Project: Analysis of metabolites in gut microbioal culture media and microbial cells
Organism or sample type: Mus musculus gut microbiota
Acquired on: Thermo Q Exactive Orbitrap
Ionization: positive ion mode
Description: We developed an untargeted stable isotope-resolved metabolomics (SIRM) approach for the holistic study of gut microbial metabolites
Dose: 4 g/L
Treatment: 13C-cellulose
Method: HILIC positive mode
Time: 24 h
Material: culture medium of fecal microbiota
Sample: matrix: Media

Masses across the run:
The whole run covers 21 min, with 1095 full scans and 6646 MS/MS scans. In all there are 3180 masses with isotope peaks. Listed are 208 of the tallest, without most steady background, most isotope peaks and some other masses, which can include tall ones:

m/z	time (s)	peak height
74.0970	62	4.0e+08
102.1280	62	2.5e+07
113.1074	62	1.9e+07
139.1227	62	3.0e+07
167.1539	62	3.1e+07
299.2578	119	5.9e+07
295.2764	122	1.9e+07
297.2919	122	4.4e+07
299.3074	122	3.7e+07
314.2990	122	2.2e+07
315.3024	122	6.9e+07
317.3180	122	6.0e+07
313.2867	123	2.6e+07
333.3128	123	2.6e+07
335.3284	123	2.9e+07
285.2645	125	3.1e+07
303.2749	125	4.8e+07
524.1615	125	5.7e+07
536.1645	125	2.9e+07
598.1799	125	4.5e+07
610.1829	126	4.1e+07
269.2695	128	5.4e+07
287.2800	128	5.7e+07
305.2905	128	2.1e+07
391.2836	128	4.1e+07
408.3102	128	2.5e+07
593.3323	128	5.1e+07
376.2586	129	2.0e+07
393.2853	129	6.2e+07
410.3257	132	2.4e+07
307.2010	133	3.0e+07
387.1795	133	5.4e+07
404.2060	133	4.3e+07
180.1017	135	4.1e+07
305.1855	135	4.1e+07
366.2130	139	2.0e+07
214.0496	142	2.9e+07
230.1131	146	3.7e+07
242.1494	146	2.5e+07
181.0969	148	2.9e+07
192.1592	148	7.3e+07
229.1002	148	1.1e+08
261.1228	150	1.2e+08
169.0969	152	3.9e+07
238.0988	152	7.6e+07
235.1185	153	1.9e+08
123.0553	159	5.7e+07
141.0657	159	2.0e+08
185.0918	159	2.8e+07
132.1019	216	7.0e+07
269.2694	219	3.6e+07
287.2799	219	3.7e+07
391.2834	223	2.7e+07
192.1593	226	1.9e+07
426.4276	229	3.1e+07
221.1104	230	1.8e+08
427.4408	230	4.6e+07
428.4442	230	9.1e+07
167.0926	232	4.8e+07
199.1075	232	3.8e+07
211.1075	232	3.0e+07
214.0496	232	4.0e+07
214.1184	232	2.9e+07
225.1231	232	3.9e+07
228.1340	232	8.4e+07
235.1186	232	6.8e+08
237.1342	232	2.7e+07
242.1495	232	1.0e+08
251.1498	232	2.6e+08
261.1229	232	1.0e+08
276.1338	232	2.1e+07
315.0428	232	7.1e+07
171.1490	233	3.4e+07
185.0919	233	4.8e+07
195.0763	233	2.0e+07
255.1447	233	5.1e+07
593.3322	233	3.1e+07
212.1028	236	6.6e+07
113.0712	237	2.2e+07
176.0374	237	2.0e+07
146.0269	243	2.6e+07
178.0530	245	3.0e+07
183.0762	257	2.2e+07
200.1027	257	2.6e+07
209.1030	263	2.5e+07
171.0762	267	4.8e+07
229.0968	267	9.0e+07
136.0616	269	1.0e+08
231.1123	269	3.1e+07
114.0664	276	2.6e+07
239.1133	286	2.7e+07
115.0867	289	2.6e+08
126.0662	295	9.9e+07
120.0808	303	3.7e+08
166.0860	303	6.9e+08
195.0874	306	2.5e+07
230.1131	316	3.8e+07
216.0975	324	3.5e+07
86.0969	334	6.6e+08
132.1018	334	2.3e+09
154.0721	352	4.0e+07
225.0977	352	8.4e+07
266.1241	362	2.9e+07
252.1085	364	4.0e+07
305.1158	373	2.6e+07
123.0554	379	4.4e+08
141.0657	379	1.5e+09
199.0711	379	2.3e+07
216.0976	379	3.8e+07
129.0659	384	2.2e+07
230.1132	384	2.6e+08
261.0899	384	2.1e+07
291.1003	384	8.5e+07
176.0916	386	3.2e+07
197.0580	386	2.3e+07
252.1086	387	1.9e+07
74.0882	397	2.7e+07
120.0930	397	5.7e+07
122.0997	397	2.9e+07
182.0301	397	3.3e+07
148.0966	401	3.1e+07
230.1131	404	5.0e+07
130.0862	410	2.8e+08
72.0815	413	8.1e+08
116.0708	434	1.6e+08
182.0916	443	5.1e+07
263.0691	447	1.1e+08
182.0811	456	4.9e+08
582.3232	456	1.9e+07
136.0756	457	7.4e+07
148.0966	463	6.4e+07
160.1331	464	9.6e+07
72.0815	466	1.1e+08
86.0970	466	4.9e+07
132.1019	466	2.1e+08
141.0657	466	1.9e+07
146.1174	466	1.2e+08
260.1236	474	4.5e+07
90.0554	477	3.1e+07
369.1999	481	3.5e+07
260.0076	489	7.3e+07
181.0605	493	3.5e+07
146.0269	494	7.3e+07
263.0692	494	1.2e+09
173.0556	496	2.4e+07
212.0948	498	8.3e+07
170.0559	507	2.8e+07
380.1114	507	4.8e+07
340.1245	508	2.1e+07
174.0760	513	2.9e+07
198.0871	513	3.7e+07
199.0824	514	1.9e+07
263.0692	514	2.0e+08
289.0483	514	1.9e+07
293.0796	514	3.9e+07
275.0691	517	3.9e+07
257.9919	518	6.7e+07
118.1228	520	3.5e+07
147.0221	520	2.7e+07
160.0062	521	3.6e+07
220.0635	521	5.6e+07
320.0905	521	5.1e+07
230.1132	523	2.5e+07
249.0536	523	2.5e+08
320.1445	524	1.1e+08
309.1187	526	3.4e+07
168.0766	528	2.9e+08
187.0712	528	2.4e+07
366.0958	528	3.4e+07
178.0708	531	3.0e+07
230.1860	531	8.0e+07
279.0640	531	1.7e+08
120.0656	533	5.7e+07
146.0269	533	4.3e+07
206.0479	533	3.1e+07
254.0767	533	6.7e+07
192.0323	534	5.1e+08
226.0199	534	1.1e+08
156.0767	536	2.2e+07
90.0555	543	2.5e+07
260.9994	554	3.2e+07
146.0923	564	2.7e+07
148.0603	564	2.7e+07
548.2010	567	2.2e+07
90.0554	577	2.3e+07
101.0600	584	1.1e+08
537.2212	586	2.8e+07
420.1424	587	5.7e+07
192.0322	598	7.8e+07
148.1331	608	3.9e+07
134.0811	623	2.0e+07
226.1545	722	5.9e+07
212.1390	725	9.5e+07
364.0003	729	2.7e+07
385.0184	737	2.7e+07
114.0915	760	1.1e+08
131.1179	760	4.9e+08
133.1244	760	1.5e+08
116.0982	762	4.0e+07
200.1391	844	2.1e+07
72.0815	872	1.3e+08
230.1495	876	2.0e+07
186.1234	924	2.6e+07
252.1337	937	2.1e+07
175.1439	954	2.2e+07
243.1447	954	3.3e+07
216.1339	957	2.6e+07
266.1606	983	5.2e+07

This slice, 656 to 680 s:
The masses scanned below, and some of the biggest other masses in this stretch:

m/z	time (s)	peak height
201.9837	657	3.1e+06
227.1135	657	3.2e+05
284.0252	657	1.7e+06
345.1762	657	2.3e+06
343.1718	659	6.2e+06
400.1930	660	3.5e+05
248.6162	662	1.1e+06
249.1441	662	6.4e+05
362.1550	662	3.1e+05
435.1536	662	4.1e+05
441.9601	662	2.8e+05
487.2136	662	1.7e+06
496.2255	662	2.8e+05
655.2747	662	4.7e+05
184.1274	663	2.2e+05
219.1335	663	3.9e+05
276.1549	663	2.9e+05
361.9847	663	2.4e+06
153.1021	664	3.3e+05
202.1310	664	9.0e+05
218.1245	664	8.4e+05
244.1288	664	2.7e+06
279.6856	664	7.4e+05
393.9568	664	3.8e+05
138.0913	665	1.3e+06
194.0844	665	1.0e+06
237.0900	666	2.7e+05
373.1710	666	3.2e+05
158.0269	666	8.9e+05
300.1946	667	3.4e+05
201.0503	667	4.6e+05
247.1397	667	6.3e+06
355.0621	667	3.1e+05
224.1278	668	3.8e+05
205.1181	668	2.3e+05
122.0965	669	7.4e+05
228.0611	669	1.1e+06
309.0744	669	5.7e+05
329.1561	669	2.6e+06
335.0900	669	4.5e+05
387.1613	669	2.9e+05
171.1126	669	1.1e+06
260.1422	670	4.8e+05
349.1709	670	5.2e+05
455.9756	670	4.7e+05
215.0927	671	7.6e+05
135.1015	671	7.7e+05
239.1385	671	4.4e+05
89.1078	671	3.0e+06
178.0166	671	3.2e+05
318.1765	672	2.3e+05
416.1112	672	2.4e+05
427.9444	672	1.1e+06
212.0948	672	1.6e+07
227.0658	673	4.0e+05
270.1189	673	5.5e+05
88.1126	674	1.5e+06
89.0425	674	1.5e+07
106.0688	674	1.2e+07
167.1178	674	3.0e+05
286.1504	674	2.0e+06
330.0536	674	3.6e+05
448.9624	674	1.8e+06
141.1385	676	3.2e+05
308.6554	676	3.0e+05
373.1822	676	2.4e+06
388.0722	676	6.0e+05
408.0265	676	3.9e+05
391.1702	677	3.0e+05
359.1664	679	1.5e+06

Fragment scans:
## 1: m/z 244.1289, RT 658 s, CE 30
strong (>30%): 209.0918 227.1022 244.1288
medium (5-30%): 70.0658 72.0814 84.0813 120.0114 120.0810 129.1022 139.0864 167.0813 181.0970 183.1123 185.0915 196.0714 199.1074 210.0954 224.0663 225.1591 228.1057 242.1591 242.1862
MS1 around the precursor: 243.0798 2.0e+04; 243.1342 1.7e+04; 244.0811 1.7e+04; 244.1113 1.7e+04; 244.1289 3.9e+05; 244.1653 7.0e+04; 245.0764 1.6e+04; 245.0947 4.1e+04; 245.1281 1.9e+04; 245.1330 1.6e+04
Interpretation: Composition C10H18N3O4+; not identified further. (p = 0.99)

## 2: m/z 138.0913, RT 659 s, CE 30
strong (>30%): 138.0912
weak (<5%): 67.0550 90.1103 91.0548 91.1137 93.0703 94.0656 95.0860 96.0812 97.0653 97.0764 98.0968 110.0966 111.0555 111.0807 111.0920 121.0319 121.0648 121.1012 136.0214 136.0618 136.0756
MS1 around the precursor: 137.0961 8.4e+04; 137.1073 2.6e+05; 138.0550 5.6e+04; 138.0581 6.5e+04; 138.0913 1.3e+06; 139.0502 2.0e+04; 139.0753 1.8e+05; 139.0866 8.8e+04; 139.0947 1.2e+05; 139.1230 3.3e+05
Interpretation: Losses from the precursor: NH3 to 121.0648, HCN to 111.0807, HNCO to 95.0860, CH3NO to 93.0703. Fragment formulas: 111.0807 C7H11O+, 93.0703 C7H9+. Composition C8H12NO+; not identified further.

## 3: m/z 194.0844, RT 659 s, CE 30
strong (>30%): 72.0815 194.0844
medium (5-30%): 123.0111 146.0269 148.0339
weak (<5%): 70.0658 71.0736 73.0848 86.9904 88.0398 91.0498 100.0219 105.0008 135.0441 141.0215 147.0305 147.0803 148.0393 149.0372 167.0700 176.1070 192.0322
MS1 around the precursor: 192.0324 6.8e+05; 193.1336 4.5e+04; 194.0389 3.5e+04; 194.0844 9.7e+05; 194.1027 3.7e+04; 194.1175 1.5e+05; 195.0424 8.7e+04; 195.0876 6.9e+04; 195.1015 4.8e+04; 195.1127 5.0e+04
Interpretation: Assigned product ions: 146.0269 C5H8NO2S+, 123.0111 C3H7O3S+, 72.0815 C4H10N+, 70.0658 C4H8N+. Composition C7H16NO3S+; not identified further. (p = 0.95). Likely class: Organic sulfonic acids and derivatives.
Chance of each structure: C=C[N+](C)(C)CCCS(=O)(=O)O as [M]+ (in silico), p=0.15; 3-[2-hydroxypropyl(methyl)amino]propane-1-sulfonic acid, CC(O)CN(C)CCCS(=O)(=O)O as [M+H-H2O]+, p=0.08; C[N+](C)(CCO)CCCS(=O)(=O)[O-] as [M+H-H2O]+, p=0.06; not listed, p=0.71

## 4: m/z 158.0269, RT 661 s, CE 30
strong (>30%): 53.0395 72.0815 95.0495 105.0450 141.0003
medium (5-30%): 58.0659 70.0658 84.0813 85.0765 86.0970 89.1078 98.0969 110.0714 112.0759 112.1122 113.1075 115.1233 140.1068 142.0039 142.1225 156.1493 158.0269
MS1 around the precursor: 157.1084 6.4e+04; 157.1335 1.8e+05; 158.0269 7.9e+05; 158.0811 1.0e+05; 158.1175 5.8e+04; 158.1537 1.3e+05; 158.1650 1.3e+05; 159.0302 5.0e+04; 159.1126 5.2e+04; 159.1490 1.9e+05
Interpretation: Losses from the precursor: NH3 to 141.0003. Assigned ions: 141.0003 C6H5O2S+, 95.0495 C6H7O+, 53.0395 C4H5+. [M+H]+ of C6H7NO2S; best candidate, uncertain: Benzenesulfonamide, NS(=O)(=O)c1ccccc1.

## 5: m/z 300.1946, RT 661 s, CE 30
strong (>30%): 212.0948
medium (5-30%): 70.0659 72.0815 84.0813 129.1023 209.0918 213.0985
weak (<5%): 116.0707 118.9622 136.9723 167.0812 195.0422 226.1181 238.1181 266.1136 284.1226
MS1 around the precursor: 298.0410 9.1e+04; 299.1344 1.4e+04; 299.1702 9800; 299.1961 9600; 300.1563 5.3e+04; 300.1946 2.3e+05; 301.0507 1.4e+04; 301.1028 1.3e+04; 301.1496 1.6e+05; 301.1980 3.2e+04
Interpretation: Fragments with one fitting formula: 84.0813 C5H10N+, 72.0815 C4H10N+, 70.0659 C4H8N+. No confident formula. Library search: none.

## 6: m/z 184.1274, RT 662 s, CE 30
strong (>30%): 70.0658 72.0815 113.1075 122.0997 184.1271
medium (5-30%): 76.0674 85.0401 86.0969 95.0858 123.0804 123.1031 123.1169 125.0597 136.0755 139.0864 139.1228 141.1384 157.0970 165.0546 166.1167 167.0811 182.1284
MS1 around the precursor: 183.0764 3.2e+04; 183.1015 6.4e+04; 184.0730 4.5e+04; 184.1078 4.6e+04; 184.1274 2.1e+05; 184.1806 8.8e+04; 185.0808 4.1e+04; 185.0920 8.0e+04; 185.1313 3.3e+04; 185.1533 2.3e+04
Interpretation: Losses from the precursor: H2O to 166.1167. Fragments with one fitting formula: 123.1169 C9H15+. No confident formula. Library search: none. The spectrum may be mixed.

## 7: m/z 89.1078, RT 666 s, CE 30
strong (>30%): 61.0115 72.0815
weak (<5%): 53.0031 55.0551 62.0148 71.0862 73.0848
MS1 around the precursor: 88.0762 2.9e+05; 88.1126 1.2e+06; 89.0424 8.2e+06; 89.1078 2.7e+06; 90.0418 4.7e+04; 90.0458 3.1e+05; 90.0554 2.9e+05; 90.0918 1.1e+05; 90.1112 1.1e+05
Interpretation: Losses from the precursor: NH3 to 72.0815. Ion formula probably C4H13N2+. A better scan would help confirm this. The spectrum may be mixed.

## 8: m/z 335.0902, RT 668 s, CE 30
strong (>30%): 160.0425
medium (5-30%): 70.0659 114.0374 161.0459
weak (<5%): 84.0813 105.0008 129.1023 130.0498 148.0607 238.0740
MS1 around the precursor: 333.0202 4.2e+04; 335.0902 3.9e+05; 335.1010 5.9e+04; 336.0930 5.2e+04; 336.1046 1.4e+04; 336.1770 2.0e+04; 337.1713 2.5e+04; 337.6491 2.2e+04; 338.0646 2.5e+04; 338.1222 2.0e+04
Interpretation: Ranked ion formulas (unconfirmed): C12H19N2O7S+, score 0.70. The first would be C12H18N2O7S as [M+H]+. If C12H19N2O7S+: fragment formulas: 160.0425 C6H10NO2S+, 114.0374 C5H8NS+, 70.0659 C4H8N+. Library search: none.

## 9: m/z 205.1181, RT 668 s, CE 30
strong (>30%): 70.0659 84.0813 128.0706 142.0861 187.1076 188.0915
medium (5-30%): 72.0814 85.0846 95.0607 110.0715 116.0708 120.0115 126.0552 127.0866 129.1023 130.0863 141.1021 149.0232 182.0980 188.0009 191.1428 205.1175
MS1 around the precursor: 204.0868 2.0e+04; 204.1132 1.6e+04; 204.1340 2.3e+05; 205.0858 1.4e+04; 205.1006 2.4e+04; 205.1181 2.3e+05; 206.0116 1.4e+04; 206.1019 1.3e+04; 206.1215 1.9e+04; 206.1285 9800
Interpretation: Likely formula C8H16N2O4 ([M+H]+, ion C8H17N2O4+). (p = 0.84) Likely class: Carboxylic acids and derivatives.

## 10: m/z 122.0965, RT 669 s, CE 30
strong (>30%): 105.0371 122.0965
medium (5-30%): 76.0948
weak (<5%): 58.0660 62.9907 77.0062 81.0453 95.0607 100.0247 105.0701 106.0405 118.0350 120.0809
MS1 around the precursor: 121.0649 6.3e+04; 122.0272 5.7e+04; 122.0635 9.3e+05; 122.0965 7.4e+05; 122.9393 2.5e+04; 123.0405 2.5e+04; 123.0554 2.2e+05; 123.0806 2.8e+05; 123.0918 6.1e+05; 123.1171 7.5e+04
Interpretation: Ion formula probably C8H12N+. Another ion of the same compound would help confirm this. Some main peaks are unassigned, so the spectrum may be mixed. The spectrum may be mixed.

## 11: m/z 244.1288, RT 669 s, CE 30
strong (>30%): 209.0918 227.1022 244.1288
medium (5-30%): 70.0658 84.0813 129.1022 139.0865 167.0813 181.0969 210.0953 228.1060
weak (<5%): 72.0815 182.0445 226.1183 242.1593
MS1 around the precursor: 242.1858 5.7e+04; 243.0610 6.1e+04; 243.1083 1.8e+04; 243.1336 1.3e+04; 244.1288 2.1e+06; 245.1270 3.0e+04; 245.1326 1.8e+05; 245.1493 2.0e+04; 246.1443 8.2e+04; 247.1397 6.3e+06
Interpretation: Fragment formulas: 227.1022 C10H15N2O4+, 209.0918 C10H13N2O3+. Composition C10H18N3O4+; not identified further. (p = 0.99)

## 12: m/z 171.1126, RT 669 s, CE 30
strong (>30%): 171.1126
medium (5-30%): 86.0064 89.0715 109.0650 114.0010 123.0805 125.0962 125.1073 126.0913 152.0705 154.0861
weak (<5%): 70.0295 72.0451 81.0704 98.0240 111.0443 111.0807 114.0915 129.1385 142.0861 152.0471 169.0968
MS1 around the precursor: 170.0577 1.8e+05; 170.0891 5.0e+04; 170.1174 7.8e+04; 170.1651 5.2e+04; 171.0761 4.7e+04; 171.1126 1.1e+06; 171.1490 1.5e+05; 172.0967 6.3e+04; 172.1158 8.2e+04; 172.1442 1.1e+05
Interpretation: Losses from the precursor: NH3 to 154.0861, CH3NO to 126.0913, CH2O2 to 125.1073. Likely formula C8H14N2O2 ([M+H]+, ion C8H15N2O2+). (p = 0.82).
Chance of each structure for C8H14N2O2 [M+H]+: 2-methyl-5-propan-2-yl-2,5-dihydropyrazine-3,6-diol, CC1N=C(O)C(C(C)C)N=C1O, p=0.12; 1,5-diazecane-2,6-dione, O=C1CCCCNC(=O)CCN1, p=0.04; not listed, p=0.84

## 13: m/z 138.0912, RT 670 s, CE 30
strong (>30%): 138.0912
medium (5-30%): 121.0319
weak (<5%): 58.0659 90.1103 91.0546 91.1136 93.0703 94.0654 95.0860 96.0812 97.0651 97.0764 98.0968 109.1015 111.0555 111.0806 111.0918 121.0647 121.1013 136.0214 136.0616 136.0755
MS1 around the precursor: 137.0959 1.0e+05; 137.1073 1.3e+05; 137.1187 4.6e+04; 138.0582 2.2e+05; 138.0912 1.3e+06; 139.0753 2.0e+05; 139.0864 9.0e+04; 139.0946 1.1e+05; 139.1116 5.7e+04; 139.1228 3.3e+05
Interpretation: Losses from the precursor: NH3 to 121.0647, HCN to 111.0806, HNCO to 95.0860, CH3NO to 93.0703. Peaks explained: 111.0806 C7H11O+, 93.0703 C7H9+. Composition C8H12NO+; not identified further.

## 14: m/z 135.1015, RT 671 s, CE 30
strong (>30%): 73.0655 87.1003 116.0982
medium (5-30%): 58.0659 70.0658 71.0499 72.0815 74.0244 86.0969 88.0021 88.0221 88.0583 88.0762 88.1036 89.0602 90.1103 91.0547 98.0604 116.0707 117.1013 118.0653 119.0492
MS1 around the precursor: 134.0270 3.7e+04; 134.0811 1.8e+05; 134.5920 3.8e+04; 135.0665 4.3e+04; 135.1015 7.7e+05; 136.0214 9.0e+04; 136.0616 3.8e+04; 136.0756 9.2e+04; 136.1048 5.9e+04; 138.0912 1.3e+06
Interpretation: Losses from the precursor: C2H6O to 89.0602. Fragments with one fitting formula: 89.0602 C4H9O2+, 88.0762 C4H10NO+, 86.0969 C5H12N+, 73.0655 C4H9O+, 72.0815 C4H10N+. No confident formula. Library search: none.

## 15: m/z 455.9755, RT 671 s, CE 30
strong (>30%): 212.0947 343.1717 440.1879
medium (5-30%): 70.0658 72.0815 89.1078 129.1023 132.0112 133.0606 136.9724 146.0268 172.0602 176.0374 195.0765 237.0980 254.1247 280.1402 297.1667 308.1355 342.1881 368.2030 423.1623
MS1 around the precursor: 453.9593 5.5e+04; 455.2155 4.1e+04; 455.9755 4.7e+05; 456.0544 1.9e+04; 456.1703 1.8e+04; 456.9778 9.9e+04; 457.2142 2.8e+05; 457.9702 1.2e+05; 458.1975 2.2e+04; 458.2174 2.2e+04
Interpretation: Fragments with one fitting formula: 89.1078 C4H13N2+, 72.0815 C4H10N+, 70.0658 C4H8N+. No confident formula. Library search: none.

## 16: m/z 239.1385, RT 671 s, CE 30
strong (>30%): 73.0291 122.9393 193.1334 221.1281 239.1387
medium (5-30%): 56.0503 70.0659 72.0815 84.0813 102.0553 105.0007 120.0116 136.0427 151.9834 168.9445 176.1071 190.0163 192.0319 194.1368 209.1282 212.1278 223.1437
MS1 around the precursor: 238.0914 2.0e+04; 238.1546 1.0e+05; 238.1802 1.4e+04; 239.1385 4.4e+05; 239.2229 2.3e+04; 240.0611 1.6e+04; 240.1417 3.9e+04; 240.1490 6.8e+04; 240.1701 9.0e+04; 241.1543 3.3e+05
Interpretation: Losses from the precursor: H2O to 221.1281, HCN to 212.1278, CH2O2 to 193.1334. Ion formula probably C12H19N2O3+. (p = 0.82)

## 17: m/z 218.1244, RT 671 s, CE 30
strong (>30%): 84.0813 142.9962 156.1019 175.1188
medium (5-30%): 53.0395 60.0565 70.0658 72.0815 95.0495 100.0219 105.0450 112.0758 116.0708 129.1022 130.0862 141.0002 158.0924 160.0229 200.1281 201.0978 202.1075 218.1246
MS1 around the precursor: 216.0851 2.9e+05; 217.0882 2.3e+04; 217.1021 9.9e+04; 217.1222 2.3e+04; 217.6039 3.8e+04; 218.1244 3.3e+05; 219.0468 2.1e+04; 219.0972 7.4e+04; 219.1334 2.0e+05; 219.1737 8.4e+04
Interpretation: Likely formula C7H15N5O3 ([M+H]+, ion C7H16N5O3+). (p = 0.99). Likely class: Carboxylic acids and derivatives.
Chance of each structure for C7H15N5O3 [M+H]+: NC(=O)NC(CCCN=C(N)N)C(=O)O, p=0.10; not listed, p=0.90

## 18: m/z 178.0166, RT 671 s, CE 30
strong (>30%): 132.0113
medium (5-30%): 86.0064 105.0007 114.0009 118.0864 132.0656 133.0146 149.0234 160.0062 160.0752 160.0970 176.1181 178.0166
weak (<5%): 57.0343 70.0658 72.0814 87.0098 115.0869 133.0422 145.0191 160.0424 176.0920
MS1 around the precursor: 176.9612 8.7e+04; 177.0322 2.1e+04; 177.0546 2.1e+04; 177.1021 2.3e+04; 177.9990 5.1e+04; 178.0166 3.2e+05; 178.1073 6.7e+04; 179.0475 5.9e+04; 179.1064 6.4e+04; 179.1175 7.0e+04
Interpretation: Likely formula C5H7NO4S ([M+H]+, ion C5H8NO4S+). (p = 0.97). Likely class: Carboxylic acids and derivatives.
Chance of each structure for C5H7NO4S [M+H]+: Tidiacic, O=C(O)C1CSC(C(=O)O)N1, p=0.38; not listed, p=0.62

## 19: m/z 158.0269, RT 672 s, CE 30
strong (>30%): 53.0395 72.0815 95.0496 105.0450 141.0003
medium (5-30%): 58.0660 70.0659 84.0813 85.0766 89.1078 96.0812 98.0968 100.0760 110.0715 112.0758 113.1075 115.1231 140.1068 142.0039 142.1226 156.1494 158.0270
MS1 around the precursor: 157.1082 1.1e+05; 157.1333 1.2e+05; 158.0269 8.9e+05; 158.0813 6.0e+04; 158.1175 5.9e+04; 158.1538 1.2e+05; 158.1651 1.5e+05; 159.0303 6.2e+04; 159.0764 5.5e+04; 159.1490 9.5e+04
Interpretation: Losses from the precursor: NH3 to 141.0003. Fragment formulas: 141.0003 C6H5O2S+, 95.0496 C6H7O+, 70.0659 C4H8N+, 53.0395 C4H5+. [M+H]+ of C6H7NO2S; best candidate, uncertain: Benzenesulfonamide, NS(=O)(=O)c1ccccc1. (p = 0.63).
Chance of each structure for C6H7NO2S [M+H]+: Benzenesulfonamide, NS(=O)(=O)c1ccccc1, p=0.63; not listed, p=0.37

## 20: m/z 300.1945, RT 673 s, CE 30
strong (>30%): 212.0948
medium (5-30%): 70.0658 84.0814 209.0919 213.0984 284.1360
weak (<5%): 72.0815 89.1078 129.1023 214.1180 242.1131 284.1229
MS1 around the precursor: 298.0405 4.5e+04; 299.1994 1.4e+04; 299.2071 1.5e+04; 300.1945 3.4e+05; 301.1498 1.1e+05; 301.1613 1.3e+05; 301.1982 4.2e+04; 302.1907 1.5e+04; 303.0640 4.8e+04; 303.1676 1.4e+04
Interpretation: Fragments with one fitting formula: 84.0814 C5H10N+, 70.0658 C4H8N+. No confident formula. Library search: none.

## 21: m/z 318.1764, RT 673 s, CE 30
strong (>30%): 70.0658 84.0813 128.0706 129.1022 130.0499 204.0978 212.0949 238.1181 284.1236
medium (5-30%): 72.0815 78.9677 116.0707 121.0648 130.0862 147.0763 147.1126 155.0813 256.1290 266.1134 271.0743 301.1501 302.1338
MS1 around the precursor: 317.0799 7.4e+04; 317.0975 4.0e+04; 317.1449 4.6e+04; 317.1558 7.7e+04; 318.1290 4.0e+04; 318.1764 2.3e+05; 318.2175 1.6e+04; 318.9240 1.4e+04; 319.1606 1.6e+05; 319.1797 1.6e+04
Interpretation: Losses from the precursor: NH3 to 301.1501. Ion formula probably C12H24N5O5+. Another ion of the same compound would help confirm this. (p = 0.68)

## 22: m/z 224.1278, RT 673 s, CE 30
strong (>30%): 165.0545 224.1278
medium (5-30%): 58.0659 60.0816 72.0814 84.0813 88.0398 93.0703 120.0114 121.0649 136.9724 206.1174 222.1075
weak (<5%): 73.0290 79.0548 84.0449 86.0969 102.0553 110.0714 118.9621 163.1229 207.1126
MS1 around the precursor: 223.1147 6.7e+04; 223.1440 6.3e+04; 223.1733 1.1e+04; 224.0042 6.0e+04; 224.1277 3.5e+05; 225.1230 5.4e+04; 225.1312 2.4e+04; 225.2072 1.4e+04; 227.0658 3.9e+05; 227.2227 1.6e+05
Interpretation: Assigned product ions: 165.0545 C9H9O3+, 121.0649 C8H9O+, 84.0813 C5H10N+, 58.0659 C3H8N+. Composition C12H18NO3+; not identified further. (p = 0.99)

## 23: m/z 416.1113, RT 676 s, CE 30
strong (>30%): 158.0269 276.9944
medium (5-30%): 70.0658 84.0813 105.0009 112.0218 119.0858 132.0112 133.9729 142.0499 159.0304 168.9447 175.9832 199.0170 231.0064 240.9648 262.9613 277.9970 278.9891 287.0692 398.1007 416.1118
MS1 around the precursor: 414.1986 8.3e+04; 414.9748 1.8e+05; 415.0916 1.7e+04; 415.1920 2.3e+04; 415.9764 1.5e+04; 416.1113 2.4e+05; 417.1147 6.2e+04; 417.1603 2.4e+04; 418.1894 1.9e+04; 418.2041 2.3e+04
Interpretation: Fragments with one fitting formula: 142.0499 C6H8NO3+, 119.0858 C9H11+, 84.0813 C5H10N+, 70.0658 C4H8N+. Ranked ion formulas (unconfirmed): C16H22N3O8S+, score 0.59. The first would be C16H21N3O8S as [M+H]+. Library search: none.

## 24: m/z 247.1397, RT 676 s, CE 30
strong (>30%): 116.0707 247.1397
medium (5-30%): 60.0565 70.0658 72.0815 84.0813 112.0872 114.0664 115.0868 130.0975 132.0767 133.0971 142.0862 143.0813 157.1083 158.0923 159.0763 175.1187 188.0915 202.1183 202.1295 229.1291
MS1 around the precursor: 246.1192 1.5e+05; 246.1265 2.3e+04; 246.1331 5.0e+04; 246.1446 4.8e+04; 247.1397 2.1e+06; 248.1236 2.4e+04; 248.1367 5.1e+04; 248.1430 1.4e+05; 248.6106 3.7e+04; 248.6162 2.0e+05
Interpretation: Composition C9H19N4O4+; not identified further. (p = 1.00) Likely class: Carboxylic acids and derivatives.

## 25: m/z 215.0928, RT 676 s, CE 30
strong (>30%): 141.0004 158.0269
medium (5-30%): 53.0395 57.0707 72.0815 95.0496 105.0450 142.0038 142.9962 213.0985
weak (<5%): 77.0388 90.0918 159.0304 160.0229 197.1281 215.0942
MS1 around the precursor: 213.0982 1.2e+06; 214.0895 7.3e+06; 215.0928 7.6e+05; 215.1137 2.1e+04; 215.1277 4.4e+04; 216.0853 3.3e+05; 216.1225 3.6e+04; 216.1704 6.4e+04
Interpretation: Losses from the precursor: C6H10O5 to 53.0395. Fragments with one fitting formula: 105.0450 C6H5N2+, 95.0496 C6H7O+, 72.0815 C4H10N+, 57.0707 C4H9+, 53.0395 C4H5+. No confident formula. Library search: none.

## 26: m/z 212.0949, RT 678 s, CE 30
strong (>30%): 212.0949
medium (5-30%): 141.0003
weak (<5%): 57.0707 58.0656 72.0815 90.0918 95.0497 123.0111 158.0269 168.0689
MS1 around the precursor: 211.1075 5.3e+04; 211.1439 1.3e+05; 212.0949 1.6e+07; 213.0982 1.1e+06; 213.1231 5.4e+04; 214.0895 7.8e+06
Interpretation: Ion formula probably C7H18NO4S+. (p = 0.78). Likely class: Organic sulfonic acids and derivatives.
Chance of each structure for C7H17NO4S [M+H]+: C[N+](C)(CCO)CCCS(=O)(=O)[O-], p=0.29; CCN(CCO)CCCS(=O)(=O)O (in silico), p=0.03; not listed, p=0.68

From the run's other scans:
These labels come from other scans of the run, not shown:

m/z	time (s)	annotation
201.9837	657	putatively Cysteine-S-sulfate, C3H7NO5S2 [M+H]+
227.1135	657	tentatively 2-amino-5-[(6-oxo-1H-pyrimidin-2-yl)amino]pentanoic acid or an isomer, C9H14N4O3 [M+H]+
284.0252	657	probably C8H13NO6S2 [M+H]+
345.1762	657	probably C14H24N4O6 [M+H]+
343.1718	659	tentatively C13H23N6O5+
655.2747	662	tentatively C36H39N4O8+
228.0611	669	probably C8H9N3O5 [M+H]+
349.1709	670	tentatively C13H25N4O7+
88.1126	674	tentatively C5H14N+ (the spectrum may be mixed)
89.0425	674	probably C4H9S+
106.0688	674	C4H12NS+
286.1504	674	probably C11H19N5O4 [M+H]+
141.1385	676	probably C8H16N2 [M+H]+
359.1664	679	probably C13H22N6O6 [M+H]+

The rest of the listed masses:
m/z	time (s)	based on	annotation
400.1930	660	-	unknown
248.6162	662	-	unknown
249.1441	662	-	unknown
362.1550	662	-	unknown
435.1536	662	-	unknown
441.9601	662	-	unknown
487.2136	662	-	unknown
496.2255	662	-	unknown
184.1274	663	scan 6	unknown
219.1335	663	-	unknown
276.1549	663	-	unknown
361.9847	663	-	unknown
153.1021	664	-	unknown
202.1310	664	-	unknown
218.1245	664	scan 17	probably C7H15N5O3 [M+H]+
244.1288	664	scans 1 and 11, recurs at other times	C10H18N3O4+ (perhaps background, or a peak's tail)
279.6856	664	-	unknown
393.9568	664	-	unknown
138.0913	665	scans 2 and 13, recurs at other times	probably C8H12NO+ (perhaps background, or a peak's tail)
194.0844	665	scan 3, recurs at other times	C7H16NO3S+ (perhaps background, or a peak's tail)
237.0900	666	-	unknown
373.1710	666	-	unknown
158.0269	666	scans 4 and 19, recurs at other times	tentatively Benzenesulfonamide, C6H7NO2S [M+H]+ (perhaps background, or a peak's tail)
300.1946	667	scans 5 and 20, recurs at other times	unknown (perhaps background, or a peak's tail)
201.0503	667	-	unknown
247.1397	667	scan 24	C9H19N4O4+
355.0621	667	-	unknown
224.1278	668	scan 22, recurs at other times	C12H18NO3+ (perhaps background, or a peak's tail)
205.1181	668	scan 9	probably C8H16N2O4 [M+H]+
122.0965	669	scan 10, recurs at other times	tentatively C8H12N+ (the spectrum may be mixed) (perhaps background, or a peak's tail)
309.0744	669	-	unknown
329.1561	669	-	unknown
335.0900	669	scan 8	unknown
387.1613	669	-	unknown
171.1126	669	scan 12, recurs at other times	probably C8H14N2O2 [M+H]+ (perhaps background, or a peak's tail)
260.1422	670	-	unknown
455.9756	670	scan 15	unknown
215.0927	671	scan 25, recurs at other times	unknown (perhaps background, or a peak's tail)
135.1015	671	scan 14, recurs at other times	unknown (perhaps background, or a peak's tail)
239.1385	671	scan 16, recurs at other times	tentatively C12H19N2O3+ (perhaps background, or a peak's tail)
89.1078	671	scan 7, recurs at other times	tentatively C4H13N2+ (the spectrum may be mixed) (perhaps background, or a peak's tail)
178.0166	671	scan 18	probably C5H7NO4S [M+H]+
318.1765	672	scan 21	tentatively C12H24N5O5+
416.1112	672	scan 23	unknown
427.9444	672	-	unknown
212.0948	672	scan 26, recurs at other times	tentatively C7H18NO4S+ (perhaps background, or a peak's tail)
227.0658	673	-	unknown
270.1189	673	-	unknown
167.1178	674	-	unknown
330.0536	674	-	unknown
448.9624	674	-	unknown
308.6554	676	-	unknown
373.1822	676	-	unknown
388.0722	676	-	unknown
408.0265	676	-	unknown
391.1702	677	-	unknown